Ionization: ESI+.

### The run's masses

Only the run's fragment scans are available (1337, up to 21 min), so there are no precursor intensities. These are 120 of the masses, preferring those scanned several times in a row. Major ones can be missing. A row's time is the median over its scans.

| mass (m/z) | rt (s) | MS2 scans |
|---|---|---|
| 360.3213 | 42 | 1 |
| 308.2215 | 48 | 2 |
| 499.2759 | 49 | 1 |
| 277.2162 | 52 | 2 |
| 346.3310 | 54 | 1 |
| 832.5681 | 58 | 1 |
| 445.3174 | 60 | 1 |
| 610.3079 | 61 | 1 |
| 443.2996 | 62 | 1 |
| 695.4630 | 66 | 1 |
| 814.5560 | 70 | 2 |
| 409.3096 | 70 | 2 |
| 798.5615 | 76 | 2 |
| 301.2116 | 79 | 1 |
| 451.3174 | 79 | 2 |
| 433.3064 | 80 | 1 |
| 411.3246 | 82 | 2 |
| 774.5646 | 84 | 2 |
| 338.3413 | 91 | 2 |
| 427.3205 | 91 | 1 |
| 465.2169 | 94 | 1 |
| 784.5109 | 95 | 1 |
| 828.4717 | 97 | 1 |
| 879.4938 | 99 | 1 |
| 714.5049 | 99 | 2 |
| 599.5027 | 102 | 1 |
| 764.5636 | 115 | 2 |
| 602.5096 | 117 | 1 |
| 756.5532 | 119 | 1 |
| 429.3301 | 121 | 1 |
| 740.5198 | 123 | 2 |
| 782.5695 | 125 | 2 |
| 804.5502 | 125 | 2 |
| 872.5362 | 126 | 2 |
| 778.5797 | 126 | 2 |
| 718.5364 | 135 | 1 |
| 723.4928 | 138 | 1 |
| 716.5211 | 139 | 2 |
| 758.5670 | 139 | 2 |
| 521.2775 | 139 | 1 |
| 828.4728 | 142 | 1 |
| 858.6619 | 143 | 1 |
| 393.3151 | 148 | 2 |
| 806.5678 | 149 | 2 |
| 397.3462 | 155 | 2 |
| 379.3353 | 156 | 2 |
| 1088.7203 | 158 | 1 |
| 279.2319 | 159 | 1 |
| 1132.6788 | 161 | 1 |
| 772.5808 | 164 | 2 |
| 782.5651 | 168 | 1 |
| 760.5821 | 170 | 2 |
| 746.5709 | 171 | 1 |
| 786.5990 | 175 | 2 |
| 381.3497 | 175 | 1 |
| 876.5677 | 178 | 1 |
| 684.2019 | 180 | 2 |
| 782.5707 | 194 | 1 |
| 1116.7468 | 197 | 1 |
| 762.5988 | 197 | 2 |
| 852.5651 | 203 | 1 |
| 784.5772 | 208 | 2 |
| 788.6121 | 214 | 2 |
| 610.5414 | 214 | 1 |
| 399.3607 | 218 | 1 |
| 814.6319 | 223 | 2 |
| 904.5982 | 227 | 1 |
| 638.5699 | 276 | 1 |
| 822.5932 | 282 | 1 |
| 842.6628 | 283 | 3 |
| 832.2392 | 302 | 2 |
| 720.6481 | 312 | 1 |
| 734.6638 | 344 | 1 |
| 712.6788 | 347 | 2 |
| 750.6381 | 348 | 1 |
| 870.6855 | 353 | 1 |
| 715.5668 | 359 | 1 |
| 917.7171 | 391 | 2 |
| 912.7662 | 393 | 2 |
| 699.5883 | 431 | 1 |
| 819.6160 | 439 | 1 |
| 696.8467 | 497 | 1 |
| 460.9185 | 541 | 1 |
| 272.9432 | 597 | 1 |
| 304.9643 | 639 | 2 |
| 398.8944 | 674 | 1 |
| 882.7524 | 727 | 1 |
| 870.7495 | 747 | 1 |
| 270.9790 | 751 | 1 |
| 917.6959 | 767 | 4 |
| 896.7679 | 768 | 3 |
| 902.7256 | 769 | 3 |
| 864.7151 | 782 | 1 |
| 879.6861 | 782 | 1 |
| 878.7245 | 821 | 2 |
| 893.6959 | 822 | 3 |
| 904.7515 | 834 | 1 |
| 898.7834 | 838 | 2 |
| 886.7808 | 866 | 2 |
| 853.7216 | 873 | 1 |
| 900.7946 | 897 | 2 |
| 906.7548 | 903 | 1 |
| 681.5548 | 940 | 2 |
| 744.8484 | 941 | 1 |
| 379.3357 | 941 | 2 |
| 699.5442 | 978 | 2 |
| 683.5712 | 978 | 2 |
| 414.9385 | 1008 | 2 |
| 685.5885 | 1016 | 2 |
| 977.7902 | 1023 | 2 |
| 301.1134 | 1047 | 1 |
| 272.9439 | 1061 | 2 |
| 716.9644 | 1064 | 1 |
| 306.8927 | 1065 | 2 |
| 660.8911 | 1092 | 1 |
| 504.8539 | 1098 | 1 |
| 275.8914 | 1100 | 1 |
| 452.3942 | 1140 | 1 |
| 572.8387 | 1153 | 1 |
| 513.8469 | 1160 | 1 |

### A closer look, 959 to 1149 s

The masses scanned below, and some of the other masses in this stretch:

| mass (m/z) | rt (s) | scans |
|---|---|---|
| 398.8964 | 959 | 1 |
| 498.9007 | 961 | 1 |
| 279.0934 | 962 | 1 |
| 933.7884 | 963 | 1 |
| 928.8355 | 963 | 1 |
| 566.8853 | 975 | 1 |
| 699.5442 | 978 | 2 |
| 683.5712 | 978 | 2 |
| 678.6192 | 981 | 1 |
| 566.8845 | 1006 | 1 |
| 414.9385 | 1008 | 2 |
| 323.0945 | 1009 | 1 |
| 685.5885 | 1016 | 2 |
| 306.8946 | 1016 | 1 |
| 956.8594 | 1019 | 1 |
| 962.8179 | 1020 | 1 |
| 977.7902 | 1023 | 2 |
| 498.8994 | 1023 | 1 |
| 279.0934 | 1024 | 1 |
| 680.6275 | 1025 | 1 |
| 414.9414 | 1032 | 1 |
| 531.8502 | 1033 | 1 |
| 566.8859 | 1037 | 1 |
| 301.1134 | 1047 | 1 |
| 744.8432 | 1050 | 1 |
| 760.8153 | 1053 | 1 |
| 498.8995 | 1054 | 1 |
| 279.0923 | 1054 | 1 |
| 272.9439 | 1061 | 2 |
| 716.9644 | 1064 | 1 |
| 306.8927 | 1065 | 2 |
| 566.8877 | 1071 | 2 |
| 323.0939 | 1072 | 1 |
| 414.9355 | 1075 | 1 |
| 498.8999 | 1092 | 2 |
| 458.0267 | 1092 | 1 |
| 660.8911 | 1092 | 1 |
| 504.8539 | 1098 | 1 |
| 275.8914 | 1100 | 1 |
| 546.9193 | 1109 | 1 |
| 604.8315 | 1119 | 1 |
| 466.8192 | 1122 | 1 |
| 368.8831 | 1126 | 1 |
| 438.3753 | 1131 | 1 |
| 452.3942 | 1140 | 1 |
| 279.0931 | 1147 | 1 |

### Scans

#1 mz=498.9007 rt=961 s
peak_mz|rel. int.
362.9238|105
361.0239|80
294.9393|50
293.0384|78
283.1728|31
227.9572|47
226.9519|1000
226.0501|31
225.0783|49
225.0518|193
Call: Reads as salt cluster ion.

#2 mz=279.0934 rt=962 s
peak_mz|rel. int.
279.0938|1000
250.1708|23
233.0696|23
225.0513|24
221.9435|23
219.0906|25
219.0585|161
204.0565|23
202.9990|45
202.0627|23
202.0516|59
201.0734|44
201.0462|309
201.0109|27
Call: Tentatively Triphenylphosphine oxide, O=P(c1ccccc1)(c1ccccc1)c1ccccc1 (C18H15OP, [M+H]+).
Annotated peaks:
  279.0938 = C18H16OP+ (precursor)
  201.0462 = C12H10OP+ (C6H6 lost)
Possible structures for C18H15OP [M+H]+ (probability):
  Triphenylphosphine oxide, O=P(c1ccccc1)(c1ccccc1)c1ccccc1, p=0.58
  none of these, p=0.42

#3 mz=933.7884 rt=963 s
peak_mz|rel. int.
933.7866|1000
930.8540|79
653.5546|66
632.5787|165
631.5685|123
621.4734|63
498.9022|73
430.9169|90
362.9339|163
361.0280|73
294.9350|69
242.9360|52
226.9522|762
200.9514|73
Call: The ion is C59H106NaO6+. This ion alone may not settle the call.

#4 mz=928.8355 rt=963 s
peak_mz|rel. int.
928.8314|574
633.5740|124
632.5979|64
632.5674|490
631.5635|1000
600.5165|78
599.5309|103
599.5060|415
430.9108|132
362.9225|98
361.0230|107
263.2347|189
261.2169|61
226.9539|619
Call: The ion is C59H110NO6+. Class: Glycerolipids.
Annotated peaks:
  928.8314 = C59H110NO6+ (precursor)
  632.5979 = C41H78NO3+
  631.5635 = C41H75O4+
  600.5165 = C35H70NO6+
  599.5309 = C36H71O6+
  599.5060 = C39H67O4+
  263.2347 = C18H31O+

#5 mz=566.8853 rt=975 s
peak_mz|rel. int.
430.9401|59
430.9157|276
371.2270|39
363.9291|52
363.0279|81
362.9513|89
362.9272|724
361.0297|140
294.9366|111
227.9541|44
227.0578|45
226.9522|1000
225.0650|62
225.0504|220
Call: Reads as salt cluster ion.

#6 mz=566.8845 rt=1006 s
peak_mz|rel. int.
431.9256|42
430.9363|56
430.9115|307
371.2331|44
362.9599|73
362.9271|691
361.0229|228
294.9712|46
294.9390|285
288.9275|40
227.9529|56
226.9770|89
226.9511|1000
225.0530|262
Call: Reads as salt cluster ion.

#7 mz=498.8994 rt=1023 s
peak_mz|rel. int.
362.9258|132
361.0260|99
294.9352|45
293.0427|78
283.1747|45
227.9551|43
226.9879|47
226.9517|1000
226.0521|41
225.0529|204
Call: Reads as salt cluster ion.

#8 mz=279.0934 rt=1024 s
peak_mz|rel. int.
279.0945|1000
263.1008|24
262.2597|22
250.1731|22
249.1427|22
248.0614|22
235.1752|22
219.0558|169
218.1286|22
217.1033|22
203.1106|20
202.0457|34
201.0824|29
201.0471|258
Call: Tentatively Triphenylphosphine oxide, O=P(c1ccccc1)(c1ccccc1)c1ccccc1 (C18H15OP, [M+H]+).
Annotated peaks:
  279.0945 = C18H16OP+ (precursor)
  201.0471 = C12H10OP+ (C6H6 lost)
Possible structures for C18H15OP [M+H]+ (probability):
  Triphenylphosphine oxide, O=P(c1ccccc1)(c1ccccc1)c1ccccc1, p=0.58
  none of these, p=0.42

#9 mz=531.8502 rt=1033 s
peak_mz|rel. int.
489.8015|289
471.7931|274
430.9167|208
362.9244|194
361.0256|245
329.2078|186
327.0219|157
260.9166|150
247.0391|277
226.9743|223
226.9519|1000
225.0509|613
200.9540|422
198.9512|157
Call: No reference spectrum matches. No confident formula. Precursor loses C3H6 to 489.8015.

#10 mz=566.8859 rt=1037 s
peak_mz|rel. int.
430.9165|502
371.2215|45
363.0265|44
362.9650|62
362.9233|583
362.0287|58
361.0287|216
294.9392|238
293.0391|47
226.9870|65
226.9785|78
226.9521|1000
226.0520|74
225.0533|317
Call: Reads as salt cluster ion.

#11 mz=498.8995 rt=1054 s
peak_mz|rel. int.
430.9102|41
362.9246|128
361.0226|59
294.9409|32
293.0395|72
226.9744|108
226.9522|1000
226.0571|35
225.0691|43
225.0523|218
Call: Reads as salt cluster ion.

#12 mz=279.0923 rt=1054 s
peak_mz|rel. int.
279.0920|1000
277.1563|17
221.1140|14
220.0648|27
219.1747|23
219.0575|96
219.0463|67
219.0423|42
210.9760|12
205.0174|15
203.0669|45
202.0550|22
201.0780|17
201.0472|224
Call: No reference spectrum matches. Tentative formulas, best first: C14H16ClN2O2+, score 0.51; C12H15N4O2S+, score 0.09. The first would be C14H15ClN2O2 as [M+H]+. Assuming C14H16ClN2O2+: fragments: 219.0575 C13H12ClO+, 205.0174 C10H6ClN2O+, 201.0472 C13H10Cl+.

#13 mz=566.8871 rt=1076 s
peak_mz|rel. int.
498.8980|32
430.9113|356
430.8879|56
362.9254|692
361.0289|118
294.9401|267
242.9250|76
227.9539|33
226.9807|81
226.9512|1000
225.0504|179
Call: Reads as salt cluster ion.

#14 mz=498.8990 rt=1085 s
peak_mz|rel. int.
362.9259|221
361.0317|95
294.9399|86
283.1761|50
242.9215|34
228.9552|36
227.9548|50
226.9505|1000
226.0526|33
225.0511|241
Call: Reads as salt cluster ion.

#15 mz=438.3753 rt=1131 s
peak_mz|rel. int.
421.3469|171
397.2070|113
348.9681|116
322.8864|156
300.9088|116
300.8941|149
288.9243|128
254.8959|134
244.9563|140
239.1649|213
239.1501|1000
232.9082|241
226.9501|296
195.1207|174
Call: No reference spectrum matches. Tentative formulas, best first: C25H48N3O3+, score 0.10. Precursor loses NH3 to 421.3469.

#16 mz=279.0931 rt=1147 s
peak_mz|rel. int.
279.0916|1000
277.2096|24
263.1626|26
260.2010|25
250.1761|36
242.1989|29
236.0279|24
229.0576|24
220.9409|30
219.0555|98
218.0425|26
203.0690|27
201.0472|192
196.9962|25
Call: Tentatively Triphenylphosphine oxide, O=P(c1ccccc1)(c1ccccc1)c1ccccc1 (C18H15OP, [M+H]+).

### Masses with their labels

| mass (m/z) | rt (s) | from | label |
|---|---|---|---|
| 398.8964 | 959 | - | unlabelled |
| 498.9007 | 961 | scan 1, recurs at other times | probably a salt cluster ion (perhaps background, or a peak's tail) |
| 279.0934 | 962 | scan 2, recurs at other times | tentatively Triphenylphosphine oxide, C18H15OP [M+H]+, usually a lab contaminant (perhaps background, or a peak's tail) |
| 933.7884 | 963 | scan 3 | probably C59H106NaO6+ |
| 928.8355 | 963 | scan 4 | C59H110NO6+ |
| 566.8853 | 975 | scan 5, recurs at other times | probably a salt cluster ion (perhaps background, or a peak's tail) |
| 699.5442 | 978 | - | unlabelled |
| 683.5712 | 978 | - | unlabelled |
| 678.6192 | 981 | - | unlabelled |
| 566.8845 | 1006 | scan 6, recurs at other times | probably a salt cluster ion (perhaps background, or a peak's tail) |
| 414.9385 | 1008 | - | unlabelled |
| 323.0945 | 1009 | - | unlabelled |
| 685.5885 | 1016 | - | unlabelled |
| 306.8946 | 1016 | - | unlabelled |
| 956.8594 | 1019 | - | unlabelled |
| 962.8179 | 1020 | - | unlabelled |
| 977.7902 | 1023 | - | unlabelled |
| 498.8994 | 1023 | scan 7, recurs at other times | probably a salt cluster ion (perhaps background, or a peak's tail) |
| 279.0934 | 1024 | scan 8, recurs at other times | tentatively Triphenylphosphine oxide, C18H15OP [M+H]+, usually a lab contaminant (perhaps background, or a peak's tail) |
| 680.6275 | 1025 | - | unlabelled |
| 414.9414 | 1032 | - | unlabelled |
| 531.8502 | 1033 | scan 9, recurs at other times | unlabelled (perhaps background, or a peak's tail) |
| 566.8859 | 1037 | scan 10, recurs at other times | probably a salt cluster ion (perhaps background, or a peak's tail) |
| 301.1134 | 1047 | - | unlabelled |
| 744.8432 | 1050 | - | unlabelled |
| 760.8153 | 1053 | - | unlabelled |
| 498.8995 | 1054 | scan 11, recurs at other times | probably a salt cluster ion (perhaps background, or a peak's tail) |
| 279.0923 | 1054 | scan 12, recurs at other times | unlabelled (perhaps background, or a peak's tail) |
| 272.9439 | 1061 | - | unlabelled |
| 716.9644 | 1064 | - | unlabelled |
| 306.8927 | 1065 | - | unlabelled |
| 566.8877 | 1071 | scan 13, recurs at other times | probably a salt cluster ion (perhaps background, or a peak's tail) |
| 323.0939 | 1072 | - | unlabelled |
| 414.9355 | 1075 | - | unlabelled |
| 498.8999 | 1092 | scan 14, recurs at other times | probably a salt cluster ion (perhaps background, or a peak's tail) |
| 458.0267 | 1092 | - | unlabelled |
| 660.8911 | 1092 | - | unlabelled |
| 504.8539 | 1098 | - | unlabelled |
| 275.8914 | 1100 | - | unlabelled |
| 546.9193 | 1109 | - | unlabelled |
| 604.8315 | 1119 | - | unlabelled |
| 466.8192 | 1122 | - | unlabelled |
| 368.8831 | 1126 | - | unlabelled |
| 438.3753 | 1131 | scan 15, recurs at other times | unlabelled (perhaps background, or a peak's tail) |
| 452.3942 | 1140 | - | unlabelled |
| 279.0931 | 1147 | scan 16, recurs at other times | tentatively Triphenylphosphine oxide, C18H15OP [M+H]+, usually a lab contaminant (perhaps background, or a peak's tail) |